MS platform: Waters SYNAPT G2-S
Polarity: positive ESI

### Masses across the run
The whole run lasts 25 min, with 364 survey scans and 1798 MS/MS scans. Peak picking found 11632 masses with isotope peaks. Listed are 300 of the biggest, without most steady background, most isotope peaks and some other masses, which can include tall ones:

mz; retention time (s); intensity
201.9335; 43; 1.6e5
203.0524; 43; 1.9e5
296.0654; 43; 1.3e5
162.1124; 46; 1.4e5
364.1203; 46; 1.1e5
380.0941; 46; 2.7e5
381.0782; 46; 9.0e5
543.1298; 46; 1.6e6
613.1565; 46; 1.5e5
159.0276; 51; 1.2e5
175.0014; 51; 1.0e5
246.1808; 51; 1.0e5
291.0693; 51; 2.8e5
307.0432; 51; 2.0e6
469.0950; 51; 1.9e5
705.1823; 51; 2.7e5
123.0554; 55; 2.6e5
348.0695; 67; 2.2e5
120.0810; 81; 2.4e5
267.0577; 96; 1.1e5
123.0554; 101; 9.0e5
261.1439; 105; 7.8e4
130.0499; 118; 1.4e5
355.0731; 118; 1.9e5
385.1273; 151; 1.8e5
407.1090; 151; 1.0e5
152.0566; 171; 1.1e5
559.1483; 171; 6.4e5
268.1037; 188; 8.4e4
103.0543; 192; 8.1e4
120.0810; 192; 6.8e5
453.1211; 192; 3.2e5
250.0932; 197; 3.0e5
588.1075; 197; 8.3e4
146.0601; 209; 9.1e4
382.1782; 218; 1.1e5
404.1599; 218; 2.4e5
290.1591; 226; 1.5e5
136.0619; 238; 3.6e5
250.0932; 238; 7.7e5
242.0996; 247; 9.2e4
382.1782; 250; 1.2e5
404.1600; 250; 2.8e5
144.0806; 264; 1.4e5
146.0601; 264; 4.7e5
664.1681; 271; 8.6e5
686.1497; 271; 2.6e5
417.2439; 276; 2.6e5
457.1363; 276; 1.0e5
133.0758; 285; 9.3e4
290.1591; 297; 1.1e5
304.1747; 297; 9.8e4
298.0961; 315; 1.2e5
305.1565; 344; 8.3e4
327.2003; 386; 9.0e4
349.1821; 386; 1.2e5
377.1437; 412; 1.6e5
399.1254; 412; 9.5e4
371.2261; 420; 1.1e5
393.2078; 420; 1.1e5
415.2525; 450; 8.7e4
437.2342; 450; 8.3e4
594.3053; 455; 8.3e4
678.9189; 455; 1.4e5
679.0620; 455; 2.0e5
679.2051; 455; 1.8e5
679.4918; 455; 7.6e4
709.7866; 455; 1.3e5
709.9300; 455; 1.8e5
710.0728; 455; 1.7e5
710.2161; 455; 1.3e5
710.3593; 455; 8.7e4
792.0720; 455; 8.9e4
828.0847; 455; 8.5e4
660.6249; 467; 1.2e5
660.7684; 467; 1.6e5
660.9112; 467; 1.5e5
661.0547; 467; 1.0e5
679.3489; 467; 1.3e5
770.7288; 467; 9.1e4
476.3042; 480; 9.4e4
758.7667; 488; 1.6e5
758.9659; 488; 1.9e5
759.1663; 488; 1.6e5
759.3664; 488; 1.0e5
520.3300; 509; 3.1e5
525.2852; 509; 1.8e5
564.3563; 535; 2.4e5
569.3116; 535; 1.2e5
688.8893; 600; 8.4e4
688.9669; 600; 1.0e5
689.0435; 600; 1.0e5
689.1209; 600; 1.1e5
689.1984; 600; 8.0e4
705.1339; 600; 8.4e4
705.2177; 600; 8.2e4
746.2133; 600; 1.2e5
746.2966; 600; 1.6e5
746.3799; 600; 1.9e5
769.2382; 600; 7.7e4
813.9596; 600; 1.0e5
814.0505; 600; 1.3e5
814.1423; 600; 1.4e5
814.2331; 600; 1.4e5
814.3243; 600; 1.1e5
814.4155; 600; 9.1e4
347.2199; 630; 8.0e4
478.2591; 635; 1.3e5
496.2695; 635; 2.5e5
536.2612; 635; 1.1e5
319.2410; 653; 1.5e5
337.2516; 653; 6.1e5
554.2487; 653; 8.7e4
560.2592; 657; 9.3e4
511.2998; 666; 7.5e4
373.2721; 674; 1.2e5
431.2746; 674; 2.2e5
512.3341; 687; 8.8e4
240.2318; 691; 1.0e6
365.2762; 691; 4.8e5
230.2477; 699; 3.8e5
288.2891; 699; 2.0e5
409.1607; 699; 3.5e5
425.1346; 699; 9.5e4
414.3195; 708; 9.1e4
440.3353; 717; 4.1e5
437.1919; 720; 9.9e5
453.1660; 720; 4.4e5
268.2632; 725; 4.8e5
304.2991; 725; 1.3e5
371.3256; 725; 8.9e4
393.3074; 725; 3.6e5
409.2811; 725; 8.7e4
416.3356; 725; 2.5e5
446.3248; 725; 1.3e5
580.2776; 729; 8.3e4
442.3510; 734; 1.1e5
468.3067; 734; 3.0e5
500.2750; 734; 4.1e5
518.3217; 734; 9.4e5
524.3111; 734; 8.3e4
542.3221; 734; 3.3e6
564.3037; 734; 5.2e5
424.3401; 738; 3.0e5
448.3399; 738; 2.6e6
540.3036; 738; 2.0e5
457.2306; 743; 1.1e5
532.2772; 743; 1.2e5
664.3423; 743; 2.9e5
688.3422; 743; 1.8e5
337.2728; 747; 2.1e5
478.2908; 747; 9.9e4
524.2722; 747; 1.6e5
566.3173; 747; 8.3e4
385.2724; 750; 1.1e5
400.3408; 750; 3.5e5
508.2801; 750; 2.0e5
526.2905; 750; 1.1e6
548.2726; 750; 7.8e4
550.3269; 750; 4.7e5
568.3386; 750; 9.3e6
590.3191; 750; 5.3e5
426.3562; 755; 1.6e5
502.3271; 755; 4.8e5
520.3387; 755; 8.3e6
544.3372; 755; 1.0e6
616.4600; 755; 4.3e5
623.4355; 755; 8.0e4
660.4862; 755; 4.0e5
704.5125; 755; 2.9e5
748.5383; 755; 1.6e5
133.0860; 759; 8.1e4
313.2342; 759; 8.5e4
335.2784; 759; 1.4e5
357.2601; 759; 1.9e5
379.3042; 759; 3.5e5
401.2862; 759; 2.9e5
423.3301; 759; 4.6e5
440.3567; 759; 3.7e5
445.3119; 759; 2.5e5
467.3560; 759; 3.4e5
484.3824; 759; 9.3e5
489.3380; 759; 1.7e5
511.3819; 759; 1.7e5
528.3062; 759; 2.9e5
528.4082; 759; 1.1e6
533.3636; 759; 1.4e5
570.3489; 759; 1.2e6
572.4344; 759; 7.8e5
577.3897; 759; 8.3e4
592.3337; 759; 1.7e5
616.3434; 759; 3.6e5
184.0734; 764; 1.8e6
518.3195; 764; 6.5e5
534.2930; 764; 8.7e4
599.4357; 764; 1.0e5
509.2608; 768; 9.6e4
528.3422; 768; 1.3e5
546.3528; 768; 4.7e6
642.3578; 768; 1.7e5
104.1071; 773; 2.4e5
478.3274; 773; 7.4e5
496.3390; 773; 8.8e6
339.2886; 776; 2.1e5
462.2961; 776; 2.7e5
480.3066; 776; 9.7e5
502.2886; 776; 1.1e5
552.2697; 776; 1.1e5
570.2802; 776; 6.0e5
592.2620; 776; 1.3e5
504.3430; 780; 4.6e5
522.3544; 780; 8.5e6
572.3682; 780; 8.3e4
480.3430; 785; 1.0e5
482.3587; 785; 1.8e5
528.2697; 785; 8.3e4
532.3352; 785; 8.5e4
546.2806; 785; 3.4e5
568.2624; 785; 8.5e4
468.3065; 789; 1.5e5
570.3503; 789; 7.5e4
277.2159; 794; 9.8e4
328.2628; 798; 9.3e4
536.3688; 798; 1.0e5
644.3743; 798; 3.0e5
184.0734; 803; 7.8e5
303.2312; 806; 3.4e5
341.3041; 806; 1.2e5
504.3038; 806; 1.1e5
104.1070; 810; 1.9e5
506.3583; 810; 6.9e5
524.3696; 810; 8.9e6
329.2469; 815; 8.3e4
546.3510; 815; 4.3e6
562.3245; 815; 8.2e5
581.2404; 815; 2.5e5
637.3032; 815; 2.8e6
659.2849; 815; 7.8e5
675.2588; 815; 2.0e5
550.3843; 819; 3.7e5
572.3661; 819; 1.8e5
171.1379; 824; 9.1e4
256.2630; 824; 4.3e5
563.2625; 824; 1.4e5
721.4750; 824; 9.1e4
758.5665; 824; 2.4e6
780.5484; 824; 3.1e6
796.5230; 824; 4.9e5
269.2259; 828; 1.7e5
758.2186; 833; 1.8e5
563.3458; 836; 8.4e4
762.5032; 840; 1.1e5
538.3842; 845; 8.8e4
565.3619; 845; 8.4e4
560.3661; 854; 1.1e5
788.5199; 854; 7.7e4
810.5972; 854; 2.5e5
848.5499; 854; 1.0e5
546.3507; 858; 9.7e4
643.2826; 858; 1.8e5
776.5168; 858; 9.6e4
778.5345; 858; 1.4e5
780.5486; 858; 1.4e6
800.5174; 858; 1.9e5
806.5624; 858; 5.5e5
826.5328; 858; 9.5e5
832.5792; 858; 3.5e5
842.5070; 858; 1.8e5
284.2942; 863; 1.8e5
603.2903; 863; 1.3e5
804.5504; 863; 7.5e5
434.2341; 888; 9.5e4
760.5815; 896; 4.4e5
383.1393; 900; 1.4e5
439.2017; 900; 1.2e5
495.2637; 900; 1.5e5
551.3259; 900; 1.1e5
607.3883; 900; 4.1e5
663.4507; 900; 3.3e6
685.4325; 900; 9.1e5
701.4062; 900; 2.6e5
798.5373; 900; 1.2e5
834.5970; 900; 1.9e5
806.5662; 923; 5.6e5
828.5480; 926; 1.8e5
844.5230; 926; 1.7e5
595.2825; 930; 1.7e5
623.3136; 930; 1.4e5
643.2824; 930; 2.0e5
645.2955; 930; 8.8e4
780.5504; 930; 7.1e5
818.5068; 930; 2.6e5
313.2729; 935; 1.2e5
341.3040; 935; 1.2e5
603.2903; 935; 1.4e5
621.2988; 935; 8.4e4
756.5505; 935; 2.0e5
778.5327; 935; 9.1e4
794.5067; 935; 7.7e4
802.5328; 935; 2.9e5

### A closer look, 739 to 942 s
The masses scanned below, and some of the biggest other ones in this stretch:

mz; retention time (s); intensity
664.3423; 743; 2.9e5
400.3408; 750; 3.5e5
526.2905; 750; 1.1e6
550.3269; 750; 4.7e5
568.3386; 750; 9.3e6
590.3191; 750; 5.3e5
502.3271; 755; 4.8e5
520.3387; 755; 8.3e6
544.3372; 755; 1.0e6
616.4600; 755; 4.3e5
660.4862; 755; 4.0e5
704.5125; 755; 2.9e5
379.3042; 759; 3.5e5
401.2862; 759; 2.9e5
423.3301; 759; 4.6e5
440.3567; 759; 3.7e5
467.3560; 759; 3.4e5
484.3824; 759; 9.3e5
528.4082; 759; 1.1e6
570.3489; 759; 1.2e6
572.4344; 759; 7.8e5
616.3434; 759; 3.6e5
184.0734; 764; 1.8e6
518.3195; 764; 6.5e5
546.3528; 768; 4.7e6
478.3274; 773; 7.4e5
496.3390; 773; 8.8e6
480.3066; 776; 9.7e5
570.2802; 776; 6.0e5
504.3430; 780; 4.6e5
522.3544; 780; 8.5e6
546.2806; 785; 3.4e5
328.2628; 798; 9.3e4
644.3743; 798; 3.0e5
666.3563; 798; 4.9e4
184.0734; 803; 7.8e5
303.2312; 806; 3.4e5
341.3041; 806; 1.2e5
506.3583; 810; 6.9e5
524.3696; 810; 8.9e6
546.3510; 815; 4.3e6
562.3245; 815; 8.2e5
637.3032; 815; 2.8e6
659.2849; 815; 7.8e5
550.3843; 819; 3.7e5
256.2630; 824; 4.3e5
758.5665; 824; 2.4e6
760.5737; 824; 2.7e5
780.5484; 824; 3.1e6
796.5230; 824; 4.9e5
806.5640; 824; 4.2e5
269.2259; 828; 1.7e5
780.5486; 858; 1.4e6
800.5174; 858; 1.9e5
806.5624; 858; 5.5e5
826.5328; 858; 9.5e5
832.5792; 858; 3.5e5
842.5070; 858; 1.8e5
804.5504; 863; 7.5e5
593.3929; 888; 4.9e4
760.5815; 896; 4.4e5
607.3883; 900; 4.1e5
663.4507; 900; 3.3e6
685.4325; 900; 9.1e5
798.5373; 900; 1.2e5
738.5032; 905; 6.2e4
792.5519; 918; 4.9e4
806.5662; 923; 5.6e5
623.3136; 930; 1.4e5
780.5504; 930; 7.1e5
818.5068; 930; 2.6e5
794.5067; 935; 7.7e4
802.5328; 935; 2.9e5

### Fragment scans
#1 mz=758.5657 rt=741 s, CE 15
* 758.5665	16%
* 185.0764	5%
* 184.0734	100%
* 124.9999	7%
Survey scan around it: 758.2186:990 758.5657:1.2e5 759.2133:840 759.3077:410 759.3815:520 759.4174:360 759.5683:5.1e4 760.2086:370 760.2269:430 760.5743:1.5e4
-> Lipid PC 34:2 (C42H80NO8P, [M+H]+); chains and positions are not fixed. (p = 0.97).
Peak assignments: 124.9999 C2H6O4P+; 184.0734 C5H15NO4P+; 758.5665 C42H81NO8P+ (precursor)

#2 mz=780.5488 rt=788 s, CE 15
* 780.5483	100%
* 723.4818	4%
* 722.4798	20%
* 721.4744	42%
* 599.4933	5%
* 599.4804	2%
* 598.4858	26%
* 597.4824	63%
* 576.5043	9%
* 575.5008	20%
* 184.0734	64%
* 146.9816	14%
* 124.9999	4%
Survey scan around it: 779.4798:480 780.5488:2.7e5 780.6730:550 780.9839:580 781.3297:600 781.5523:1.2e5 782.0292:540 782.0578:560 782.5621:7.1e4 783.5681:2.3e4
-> This mass peaks at the same time as that of scan 1, and together they fit one molecule, C42H80NO8P, as [M+H]+ there and [M+Na]+ here. So this ion is probably C42H80NNaO8P+.
Peak assignments: 146.9816 C2H5NaO4P+; 721.4744 C39H71NaO8P+; 780.5483 C42H80NNaO8P+ (precursor)

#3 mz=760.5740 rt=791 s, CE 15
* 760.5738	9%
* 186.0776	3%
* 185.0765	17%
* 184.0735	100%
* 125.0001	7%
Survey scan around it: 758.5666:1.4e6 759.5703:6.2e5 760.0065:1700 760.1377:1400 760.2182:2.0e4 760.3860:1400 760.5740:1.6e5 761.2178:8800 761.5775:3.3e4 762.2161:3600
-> A weak lead: PC 34:2, C42H80NO8P, [M+H]+. What was isolated is the M+2 isotope of that ion. (p = 0.50)

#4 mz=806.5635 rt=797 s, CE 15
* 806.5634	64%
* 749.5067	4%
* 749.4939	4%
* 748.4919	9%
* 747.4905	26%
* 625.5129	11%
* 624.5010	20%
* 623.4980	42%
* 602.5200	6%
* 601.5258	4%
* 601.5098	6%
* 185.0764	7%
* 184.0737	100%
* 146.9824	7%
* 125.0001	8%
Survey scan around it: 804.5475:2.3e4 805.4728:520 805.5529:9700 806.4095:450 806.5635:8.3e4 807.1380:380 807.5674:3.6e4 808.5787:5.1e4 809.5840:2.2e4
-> Likely formula C46H80NO8P ([M+H]+, ion C46H81NO8P+). (p = 0.93).
Peak assignments: 125.0001 C2H6O4P+; 184.0737 C5H15NO4P+; 747.4905 C43H72O8P+; 749.5067 C43H74O8P+; 806.5634 C46H81NO8P+ (precursor)

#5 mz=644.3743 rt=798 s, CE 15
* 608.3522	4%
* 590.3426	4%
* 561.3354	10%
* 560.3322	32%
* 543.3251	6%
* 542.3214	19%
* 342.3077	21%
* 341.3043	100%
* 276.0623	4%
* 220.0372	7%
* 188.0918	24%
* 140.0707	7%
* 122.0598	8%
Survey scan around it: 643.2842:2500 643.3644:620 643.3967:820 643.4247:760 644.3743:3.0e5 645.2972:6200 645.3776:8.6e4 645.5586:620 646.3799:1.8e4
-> Likely formula C29H58NO12P ([M+H]+, ion C29H59NO12P+). (p = 0.95).
Chance of each structure for C29H58NO12P [M+H]+: CCCCCCCCCCCCCCCCCC(=O)OCC(O)COP(=O)(O)OCCNCC1(O)OCC(O)C(O)C1O (0.32); CCCCCCCCCCCCCCCCCC(=O)OC(CO)COP(=O)(O)OCCNCC1(O)OCC(O)C(O)C1O (0.17); not listed (0.51)
Peak assignments: 122.0598 C7H8NO+; 140.0707 C7H10NO2+; 188.0918 C8H14NO4+; 220.0372 C7H11NO5P+; 341.3043 C21H41O3+; 608.3522 C29H55NO10P+

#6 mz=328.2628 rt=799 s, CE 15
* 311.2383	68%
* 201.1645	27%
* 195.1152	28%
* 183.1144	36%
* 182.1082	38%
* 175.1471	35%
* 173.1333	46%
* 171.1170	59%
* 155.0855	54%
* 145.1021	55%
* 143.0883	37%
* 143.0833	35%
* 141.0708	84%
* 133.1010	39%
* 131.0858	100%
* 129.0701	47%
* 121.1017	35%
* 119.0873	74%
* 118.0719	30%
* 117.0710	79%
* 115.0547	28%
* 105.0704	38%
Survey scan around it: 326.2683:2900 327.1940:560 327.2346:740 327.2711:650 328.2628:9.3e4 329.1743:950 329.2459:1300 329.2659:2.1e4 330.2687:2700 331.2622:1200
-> Best ion formula, uncertain: C22H34NO+. (p = 0.84).
Chance of each structure for C22H33NO [M+H]+: CC(=O)NCC1(C)CCCC2(C)c3ccc(C(C)C)cc3CCC12 (0.15); CC(CN)C1CCC2C3C=CC4=CC(=O)CCC4(C)C3CCC12C (0.06); not listed (0.79)
Peak assignments: 105.0704 C8H9+; 115.0547 C9H7+; 117.0710 C9H9+; 121.1017 C9H13+; 129.0701 C10H9+; 131.0858 C10H11+; 133.1010 C10H13+; 141.0708 C11H9+; 145.1021 C11H13+; 155.0855 C12H11+; 171.1170 C13H15+; 173.1333 C13H17+; 175.1471 C13H19+; 201.1645 C15H21+; 311.2383 C22H31O+

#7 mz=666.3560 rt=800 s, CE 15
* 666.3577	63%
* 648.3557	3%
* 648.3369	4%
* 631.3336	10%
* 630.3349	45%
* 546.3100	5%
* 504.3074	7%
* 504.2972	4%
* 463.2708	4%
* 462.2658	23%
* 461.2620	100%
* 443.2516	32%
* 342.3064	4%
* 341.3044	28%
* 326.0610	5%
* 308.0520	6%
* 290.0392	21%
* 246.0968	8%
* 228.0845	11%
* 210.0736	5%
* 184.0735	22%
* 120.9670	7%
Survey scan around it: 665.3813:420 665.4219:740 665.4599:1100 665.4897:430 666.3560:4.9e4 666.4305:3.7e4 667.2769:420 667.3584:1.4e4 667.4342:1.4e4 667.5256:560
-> Comes out with scan 5, and together they fit one molecule, C29H58NO12P, as [M+H]+ there and [M+Na]+ here. That would make the ion C29H58NNaO12P+.
Chance of each structure for C29H58NO12P [M+Na]+: CCCCCCCCCCCCCCCCCC(=O)OCC(O)COP(=O)(O)OCCNCC1(O)OCC(O)C(O)C1O (0.11); CCCCCCCCCCCCCCCCCC(=O)OCC(O)COP(=O)(O)OCCNC1OC(CO)C(O)C(O)C1O (in silico) (0.05); CCCCCCCCCCCCCCCCCC(=O)OC(CO)COP(=O)(O)OCCNCC1(O)OCC(O)C(O)C1O (0.04); not listed (0.80)
Peak assignments: 210.0736 C8H13NNaO4+; 228.0845 C8H15NNaO5+; 290.0392 C8H14NNaO7P+; 341.3044 C21H41O3+; 666.3577 C29H58NNaO12P+ (precursor)

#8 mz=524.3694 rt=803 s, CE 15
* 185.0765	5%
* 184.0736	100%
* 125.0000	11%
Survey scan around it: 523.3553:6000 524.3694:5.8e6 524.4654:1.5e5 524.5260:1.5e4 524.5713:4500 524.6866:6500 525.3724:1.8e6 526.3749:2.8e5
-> The ion is C26H55NO7P+. (p = 1.00).
Peak assignments: 125.0000 C2H6O4P+; 184.0736 C5H15NO4P+

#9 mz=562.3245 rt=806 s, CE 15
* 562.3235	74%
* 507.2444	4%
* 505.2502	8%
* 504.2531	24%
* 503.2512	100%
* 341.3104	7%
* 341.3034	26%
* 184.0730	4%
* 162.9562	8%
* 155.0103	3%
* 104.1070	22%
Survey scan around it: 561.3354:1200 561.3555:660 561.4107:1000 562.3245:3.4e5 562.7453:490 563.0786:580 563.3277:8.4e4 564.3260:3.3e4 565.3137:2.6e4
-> Comes out with scan 8, and together they fit one molecule, C26H54NO7P, as [M+H]+ there and [M+K]+ here. Probably LPC 18:0, C26H54NO7P, as [M+K]+. (p = 0.73).
Peak assignments: 104.1070 C5H14NO+; 162.9562 C2H5KO4P+; 341.3034 C21H41O3+; 503.2512 C23H45KO7P+; 562.3235 C26H54KNO7P+ (precursor)

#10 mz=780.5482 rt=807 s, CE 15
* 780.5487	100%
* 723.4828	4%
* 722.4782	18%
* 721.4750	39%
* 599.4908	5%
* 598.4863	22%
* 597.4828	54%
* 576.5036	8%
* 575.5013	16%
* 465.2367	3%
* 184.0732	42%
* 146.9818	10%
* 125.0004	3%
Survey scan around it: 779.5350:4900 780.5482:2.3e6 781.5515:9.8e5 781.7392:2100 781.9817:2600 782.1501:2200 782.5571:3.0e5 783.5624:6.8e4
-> This mass peaks at the same time as that of scan 1, and the two masses fit one molecule, C42H80NO8P, as [M+H]+ there and [M+Na]+ here. That would make the ion C42H80NNaO8P+.
Peak assignments: 146.9818 C2H5NaO4P+; 465.2367 C23H39NaO6P+; 721.4750 C39H71NaO8P+; 780.5487 C42H80NNaO8P+ (precursor)

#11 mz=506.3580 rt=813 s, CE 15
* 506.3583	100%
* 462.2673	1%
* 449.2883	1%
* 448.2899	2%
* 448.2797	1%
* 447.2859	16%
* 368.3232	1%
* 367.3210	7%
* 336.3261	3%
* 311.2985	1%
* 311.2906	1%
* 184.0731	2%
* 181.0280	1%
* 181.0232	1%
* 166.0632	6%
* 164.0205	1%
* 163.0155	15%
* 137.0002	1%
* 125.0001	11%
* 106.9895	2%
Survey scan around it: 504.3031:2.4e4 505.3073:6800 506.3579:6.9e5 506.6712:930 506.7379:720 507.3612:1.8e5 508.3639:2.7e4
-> [M+H]+ of C26H52NO6P. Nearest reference: LPC O-18:2; the fit is partial. The chain is known only by its carbons and double bonds.
Peak assignments: 125.0001 C2H6O4P+; 163.0155 C5H8O4P+; 184.0731 C5H15NO4P+; 447.2859 C23H44O6P+; 506.3583 C26H53NO6P+ (precursor)

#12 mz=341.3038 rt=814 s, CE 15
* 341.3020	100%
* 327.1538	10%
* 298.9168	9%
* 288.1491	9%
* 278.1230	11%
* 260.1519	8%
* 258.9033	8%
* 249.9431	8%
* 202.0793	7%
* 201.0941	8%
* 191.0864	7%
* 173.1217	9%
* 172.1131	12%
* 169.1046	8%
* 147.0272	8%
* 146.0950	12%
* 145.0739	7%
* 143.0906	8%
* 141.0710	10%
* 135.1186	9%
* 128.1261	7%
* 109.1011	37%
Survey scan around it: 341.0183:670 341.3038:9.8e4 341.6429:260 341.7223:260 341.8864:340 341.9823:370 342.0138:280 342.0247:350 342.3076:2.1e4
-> Best ion formula, uncertain: C21H41O3+.

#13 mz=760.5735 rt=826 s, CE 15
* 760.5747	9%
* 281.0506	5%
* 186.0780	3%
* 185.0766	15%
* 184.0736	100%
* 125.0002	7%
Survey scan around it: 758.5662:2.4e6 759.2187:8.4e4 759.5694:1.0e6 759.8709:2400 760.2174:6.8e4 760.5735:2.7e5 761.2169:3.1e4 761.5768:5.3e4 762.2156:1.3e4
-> Probably PC 34:2, C42H80NO8P, as [M+H]+. What was isolated is the M+2 isotope of that ion. (p = 0.86)

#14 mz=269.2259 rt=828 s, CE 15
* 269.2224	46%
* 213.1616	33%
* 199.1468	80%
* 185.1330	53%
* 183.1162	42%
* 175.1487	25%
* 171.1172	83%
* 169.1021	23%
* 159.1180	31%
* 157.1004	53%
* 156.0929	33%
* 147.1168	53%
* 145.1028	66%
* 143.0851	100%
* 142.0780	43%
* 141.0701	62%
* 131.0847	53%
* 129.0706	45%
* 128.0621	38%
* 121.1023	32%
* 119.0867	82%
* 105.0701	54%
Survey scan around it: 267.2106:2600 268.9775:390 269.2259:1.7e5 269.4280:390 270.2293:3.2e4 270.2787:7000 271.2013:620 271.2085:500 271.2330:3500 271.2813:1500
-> The ion is C20H29+. (p = 0.95).
Peak assignments: 105.0701 C8H9+; 119.0867 C9H11+; 121.1023 C9H13+; 129.0706 C10H9+; 131.0847 C10H11+; 141.0701 C11H9+; 143.0851 C11H11+; 147.1168 C11H15+; 157.1004 C12H13+; 159.1180 C12H15+; 169.1021 C13H13+; 171.1172 C13H15+; 175.1487 C13H19+; 183.1162 C14H15+; 185.1330 C14H17+; 199.1468 C15H19+

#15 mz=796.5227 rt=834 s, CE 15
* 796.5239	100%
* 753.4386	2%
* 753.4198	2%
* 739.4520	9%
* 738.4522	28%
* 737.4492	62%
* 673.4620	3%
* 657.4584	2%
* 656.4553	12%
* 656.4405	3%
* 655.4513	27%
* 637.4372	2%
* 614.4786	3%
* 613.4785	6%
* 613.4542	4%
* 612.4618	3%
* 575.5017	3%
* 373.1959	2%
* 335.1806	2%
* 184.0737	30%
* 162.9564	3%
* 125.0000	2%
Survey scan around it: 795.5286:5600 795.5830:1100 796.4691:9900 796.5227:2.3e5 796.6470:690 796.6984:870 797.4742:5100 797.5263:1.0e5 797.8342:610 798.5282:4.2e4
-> This mass peaks at the same time as that of scan 1, and together they fit one molecule, C42H80NO8P, as [M+H]+ there and [M+K]+ here. A weak lead: PC 34:2, C42H80NO8P, [M+K]+. This ion alone may not settle the call. (p = 0.50).
Peak assignments: 162.9564 C2H5KO4P+; 575.5017 C37H67O4+; 656.4405 C34H68KNO6P+; 673.4620 C35H71KO7P+; 737.4492 C39H71KO8P+; 796.5239 C42H80KNO8P+ (precursor)

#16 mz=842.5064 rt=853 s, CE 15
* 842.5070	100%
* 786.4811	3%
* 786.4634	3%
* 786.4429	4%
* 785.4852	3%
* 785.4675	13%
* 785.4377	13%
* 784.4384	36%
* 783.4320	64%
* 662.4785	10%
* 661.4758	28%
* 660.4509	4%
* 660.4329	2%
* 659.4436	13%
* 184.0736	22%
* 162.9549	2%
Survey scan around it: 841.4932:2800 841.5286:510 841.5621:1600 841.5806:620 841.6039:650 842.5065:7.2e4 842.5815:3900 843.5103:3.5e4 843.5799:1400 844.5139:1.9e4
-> Probably PC 38:7, C46H78NO8P, as [M+K]+. This ion alone may not settle the call. (p = 0.74).
Peak assignments: 783.4320 C43H69KO8P+; 785.4852 C44H75KO7P+; 786.4811 C43H74KNO7P+; 842.5070 C46H78KNO8P+ (precursor)

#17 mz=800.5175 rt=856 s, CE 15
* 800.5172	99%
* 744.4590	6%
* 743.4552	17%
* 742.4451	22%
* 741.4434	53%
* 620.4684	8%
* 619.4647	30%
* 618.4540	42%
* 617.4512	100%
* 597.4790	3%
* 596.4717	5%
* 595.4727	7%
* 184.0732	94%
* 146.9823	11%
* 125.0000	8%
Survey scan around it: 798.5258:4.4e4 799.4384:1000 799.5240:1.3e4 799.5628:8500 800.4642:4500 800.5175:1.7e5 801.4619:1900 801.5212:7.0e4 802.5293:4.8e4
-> The ion is C44H76NNaO8P+. (p = 0.98).
Peak assignments: 146.9823 C2H5NaO4P+; 741.4434 C41H67NaO8P+; 800.5172 C44H76NNaO8P+ (precursor)

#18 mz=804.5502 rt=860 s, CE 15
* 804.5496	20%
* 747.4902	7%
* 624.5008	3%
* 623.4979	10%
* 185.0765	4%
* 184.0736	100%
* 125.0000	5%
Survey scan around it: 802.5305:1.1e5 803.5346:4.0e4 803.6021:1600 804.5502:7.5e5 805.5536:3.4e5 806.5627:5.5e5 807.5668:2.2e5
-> Appears at about the same time as scan 16, and the two masses fit one molecule, C46H78NO8P, as [M+K]+ there and [M+H]+ here. phosphatidylcholine; PC 38:7; C46H78NO8P; [M+H]+.
Peak assignments: 125.0000 C2H6O4P+; 184.0736 C5H15NO4P+; 747.4902 C43H72O8P+; 804.5496 C46H79NO8P+ (precursor)

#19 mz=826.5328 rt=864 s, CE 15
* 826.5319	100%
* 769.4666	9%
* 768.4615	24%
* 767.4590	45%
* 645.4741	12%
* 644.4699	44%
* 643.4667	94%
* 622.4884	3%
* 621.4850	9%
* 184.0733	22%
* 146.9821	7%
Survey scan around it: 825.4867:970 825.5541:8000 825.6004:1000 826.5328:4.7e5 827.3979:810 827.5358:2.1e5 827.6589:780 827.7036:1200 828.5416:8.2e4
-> Appears at about the same time as scan 16, and the two masses fit one molecule, C46H78NO8P, as [M+K]+ there and [M+Na]+ here. That would make the ion C46H78NNaO8P+.
Peak assignments: 146.9821 C2H5NaO4P+; 767.4590 C43H69NaO8P+; 768.4615 C42H68NNaO8P+; 826.5319 C46H78NNaO8P+ (precursor)

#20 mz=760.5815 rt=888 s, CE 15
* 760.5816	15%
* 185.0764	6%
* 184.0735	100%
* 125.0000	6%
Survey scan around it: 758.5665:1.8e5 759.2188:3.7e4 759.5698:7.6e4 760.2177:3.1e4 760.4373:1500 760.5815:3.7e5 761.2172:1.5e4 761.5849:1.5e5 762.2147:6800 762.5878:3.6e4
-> [M+H]+ of PC 34:1, C42H82NO8P (rule-based lipid annotation). Sum composition; the individual chains are not resolved.
Peak assignments: 125.0000 C2H6O4P+; 184.0735 C5H15NO4P+; 760.5816 C42H83NO8P+ (precursor)

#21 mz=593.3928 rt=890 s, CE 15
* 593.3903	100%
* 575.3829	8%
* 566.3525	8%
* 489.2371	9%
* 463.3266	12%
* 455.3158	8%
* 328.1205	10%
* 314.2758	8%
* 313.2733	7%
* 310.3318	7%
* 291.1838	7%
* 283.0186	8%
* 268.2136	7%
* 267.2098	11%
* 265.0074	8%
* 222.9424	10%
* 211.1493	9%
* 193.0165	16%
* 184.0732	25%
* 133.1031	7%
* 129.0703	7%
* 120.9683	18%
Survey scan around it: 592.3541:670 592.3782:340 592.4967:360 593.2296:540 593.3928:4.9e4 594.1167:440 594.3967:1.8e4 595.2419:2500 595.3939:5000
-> Precursor loses H2O to 575.3829. Low-mass fragments fit 129.0703 C10H9+.

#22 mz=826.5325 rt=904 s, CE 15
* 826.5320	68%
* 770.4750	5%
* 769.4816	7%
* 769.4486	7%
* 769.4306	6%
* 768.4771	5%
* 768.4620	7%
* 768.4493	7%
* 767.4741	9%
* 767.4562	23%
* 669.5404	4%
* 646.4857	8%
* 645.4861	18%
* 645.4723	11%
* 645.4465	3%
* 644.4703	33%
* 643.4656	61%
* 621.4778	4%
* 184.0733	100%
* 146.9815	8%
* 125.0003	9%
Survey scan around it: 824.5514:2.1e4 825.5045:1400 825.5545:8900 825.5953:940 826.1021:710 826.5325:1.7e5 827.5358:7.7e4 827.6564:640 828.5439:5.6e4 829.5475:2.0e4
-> This mass peaks at the same time as that of scan 16, and together they fit one molecule, C46H78NO8P, as [M+K]+ there and [M+Na]+ here. So this ion is probably C46H78NNaO8P+.
Peak assignments: 146.9815 C2H5NaO4P+; 767.4562 C43H69NaO8P+; 769.4816 C43H71NaO8P+; 770.4750 C42H70NNaO8P+; 826.5320 C46H78NNaO8P+ (precursor)

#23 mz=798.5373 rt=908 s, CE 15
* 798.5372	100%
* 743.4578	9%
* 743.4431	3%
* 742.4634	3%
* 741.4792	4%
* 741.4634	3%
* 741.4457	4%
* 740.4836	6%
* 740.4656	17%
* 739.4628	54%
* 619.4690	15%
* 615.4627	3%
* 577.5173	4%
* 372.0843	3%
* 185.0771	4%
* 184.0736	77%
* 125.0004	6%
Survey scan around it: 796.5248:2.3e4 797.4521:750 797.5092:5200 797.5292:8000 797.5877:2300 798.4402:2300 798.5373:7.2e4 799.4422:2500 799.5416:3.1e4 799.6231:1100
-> This mass peaks at the same time as that of scan 20, and the two masses fit one molecule, C42H82NO8P, as [M+H]+ there and [M+K]+ here. Probably PC 34:1, C42H82NO8P, as [M+K]+. This ion alone may not settle the call. (p = 0.84).
Peak assignments: 577.5173 C37H69O4+; 739.4628 C39H73KO8P+; 741.4792 C39H75KO8P+; 798.5372 C42H82KNO8P+ (precursor)

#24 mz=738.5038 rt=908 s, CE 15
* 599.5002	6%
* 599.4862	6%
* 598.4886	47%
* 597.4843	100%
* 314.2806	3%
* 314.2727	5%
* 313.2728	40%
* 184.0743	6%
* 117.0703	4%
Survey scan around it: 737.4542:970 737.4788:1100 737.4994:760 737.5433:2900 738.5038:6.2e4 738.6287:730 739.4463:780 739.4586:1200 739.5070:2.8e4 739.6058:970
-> The ion is C41H73NO8P+.

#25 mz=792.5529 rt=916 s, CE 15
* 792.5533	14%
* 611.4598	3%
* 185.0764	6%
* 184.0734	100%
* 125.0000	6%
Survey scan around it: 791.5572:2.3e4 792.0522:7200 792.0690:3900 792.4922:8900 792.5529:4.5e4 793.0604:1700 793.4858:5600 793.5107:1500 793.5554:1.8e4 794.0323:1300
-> The ion is C45H79NO8P+. (p = 0.97). Class: Glycerophospholipids.
Peak assignments: 125.0000 C2H6O4P+; 184.0734 C5H15NO4P+; 792.5533 C45H79NO8P+ (precursor)

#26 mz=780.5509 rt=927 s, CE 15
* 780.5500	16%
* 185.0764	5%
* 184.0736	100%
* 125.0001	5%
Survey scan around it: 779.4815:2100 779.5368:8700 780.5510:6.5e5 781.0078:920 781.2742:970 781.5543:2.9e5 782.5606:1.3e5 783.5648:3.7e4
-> Level 3: PC 36:5 | C44H78NO8P | [M+H]+.
Peak assignments: 125.0001 C2H6O4P+; 184.0736 C5H15NO4P+; 780.5500 C44H79NO8P+ (precursor)

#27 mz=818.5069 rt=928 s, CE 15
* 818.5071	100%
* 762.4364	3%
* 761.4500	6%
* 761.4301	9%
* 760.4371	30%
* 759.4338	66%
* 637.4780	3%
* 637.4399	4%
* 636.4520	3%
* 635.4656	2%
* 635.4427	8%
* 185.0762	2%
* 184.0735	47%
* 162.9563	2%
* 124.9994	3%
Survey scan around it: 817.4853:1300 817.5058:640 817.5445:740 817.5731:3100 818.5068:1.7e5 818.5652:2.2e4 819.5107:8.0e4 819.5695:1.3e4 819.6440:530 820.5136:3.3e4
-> Appears at about the same time as scan 26, and the two masses fit one molecule, C44H78NO8P, as [M+H]+ there and [M+K]+ here. Lipid PC 36:5 (C44H78NO8P, [M+K]+); chains and positions are not fixed. This ion alone may not settle the call. (p = 0.90).
Peak assignments: 759.4338 C41H69KO8P+; 761.4500 C41H71KO8P+; 818.5071 C44H78KNO8P+ (precursor)

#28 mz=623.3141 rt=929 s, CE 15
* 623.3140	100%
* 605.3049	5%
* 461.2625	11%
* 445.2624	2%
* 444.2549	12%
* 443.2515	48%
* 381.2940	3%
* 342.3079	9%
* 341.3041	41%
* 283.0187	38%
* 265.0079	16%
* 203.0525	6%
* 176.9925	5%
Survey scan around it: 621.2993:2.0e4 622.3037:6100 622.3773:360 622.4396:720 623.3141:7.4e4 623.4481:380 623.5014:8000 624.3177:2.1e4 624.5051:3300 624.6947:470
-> Lipid LPI 18:0 (C27H53O12P, [M+Na]+); chains and positions are not fixed. (p = 0.91).
Peak assignments: 176.9925 C3H7NaO5P+; 203.0525 C6H12NaO6+; 265.0079 C6H11NaO8P+; 283.0187 C6H13NaO9P+; 341.3041 C21H41O3+; 443.2515 C21H41NaO6P+; 461.2625 C21H43NaO7P+; 605.3049 C27H51NaO11P+; 623.3140 C27H53NaO12P+ (precursor)

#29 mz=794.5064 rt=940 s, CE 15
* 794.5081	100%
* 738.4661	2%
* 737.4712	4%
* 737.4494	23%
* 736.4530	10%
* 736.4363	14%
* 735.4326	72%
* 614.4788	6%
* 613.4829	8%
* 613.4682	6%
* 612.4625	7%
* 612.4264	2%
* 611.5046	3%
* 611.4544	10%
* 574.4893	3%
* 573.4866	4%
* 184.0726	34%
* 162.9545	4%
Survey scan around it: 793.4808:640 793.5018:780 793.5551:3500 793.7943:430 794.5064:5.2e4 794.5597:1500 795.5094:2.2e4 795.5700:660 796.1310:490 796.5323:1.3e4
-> Probably PC 34:3, C42H78NO8P, as [M+K]+. This ion alone may not settle the call. (p = 0.86).
Peak assignments: 162.9545 C2H5KO4P+; 573.4866 C37H65O4+; 735.4326 C39H69KO8P+; 737.4494 C39H71KO8P+; 794.5081 C42H78KNO8P+ (precursor)

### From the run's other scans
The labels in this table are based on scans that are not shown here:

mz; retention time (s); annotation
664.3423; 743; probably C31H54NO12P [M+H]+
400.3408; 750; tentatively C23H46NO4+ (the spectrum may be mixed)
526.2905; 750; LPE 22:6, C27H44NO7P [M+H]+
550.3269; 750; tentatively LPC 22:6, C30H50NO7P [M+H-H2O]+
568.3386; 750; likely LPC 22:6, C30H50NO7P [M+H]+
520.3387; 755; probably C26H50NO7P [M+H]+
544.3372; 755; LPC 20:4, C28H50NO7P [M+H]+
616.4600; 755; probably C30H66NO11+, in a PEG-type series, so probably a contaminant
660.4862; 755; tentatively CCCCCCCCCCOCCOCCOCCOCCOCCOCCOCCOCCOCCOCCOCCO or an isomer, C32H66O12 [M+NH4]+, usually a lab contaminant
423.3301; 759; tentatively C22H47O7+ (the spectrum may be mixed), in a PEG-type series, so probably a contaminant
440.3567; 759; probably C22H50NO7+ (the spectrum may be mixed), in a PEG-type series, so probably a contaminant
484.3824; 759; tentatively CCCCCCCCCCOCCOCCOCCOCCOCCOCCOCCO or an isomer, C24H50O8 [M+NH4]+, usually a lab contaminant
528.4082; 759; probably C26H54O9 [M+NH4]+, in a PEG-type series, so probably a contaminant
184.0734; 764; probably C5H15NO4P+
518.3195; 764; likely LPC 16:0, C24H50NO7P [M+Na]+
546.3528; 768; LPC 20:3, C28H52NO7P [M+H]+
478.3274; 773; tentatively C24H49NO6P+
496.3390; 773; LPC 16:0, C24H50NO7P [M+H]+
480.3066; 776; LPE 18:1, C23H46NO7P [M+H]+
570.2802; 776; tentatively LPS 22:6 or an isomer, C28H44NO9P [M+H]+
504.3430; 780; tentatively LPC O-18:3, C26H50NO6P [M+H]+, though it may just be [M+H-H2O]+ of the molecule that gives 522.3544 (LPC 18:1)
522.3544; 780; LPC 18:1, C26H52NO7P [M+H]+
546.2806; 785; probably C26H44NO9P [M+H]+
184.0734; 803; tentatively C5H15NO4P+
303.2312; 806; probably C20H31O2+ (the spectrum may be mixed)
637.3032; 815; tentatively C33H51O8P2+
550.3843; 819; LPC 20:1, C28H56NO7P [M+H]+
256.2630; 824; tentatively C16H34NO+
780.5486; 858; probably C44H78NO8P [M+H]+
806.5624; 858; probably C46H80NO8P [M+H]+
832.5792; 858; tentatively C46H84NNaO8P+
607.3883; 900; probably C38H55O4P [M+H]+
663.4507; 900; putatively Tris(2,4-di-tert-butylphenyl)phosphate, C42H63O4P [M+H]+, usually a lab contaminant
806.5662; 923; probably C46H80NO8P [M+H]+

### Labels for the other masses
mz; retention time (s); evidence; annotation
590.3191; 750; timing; probably [M+Na]+ of the molecule that gives 568.3386 (likely LPC 22:6)
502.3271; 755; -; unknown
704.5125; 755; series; likely an ethoxylated polymer, in a series 44.026 Da apart in neutral mass
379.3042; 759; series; likely an ethoxylated polymer, in a series 44.026 Da apart in neutral mass
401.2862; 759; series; likely an ethoxylated polymer, in a series 44.026 Da apart in neutral mass
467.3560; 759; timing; probably [M+H]+ of the molecule that gives 484.3824 (tentatively CCCCCCCCCCOCCOCCOCCOCCOCCOCCOCCO or an isomer), usually a lab contaminant
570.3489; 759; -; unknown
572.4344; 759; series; likely an ethoxylated polymer, in a series 44.026 Da apart in neutral mass
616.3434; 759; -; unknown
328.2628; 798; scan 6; tentatively C22H34NO+
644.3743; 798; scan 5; probably C29H58NO12P [M+H]+
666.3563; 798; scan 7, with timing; probably [M+Na]+ of the molecule that gives 644.3743 (C29H58NO12P)
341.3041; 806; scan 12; tentatively C21H41O3+
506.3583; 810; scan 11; tentatively LPC O-18:2 or an isomer, C26H52NO6P [M+H]+
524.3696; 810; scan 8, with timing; probably [M+H]+ of the molecule that gives 562.3245 (likely LPC 18:0)
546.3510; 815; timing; probably [M+Na]+ of the molecule that gives 562.3245 (likely LPC 18:0)
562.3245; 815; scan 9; likely LPC 18:0, C26H54NO7P [M+K]+
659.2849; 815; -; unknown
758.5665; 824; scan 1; PC 34:2, C42H80NO8P [M+H]+
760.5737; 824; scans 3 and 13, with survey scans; probably an isotope peak of 758.5665
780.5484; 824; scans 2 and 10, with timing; probably [M+Na]+ of the molecule that gives 758.5665 (PC 34:2)
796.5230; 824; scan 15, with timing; probably [M+K]+ of the molecule that gives 758.5665 (PC 34:2)
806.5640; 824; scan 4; probably C46H80NO8P [M+H]+
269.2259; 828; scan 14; C20H29+
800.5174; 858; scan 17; C44H76NNaO8P+
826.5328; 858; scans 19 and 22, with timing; probably [M+Na]+ of the molecule that gives 804.5504 (PC 38:7)
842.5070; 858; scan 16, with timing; probably [M+K]+ of the molecule that gives 804.5504 (PC 38:7)
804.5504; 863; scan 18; PC 38:7, C46H78NO8P [M+H]+
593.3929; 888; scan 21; unknown
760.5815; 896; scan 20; PC 34:1, C42H82NO8P [M+H]+
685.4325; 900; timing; probably [M+Na]+ of the molecule that gives 663.4507 (putatively Tris(2,4-di-tert-butylphenyl)phosphate), usually a lab contaminant
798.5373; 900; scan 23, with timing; probably [M+K]+ of the molecule that gives 760.5815 (PC 34:1)
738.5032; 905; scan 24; probably C41H73NO8P+
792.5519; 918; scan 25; C45H79NO8P+
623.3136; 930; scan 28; LPI 18:0, C27H53O12P [M+Na]+
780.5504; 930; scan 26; PC 36:5, C44H78NO8P [M+H]+
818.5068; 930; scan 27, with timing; probably [M+K]+ of the molecule that gives 780.5504 (PC 36:5)
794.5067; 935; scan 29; likely PC 34:3, C42H78NO8P [M+K]+
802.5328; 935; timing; probably [M+Na]+ of the molecule that gives 780.5504 (PC 36:5)

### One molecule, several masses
- At 750 s, 2 masses probably come from one molecule, likely LPC 22:6 (C30H50NO7P): 568.3386 [M+H]+ and 590.3191 [M+Na]+.
- At 759 s, 2 masses probably come from one molecule, tentatively CCCCCCCCCCOCCOCCOCCOCCOCCOCCOCCO or an isomer (C24H50O8), usually a lab contaminant: 484.3824 [M+NH4]+ and 467.3560 [M+H]+.
- At 798 s, 2 masses probably come from one molecule, C29H58NO12P: 644.3743 [M+H]+ and 666.3563 [M+Na]+.
- At 815 s, 3 masses probably come from one molecule, likely LPC 18:0 (C26H54NO7P): 562.3245 [M+K]+, 524.3696 [M+H]+ and 546.3510 [M+Na]+.
- At 824 s, 3 masses probably come from one molecule, PC 34:2 (C42H80NO8P): 758.5665 [M+H]+, 780.5484 [M+Na]+ and 796.5230 [M+K]+.
- At 863 s, 3 masses probably come from one molecule, PC 38:7 (C46H78NO8P): 804.5504 [M+H]+, 826.5328 [M+Na]+ and 842.5070 [M+K]+.
- At 896 s, 2 masses probably come from one molecule, PC 34:1 (C42H82NO8P): 760.5815 [M+H]+ and 798.5373 [M+K]+.
- At 900 s, 2 masses probably come from one molecule, putatively Tris(2,4-di-tert-butylphenyl)phosphate (C42H63O4P), usually a lab contaminant: 663.4507 [M+H]+ and 685.4325 [M+Na]+.
- At 930 s, 3 masses probably come from one molecule, PC 36:5 (C44H78NO8P): 780.5504 [M+H]+, 802.5328 [M+Na]+ and 818.5068 [M+K]+.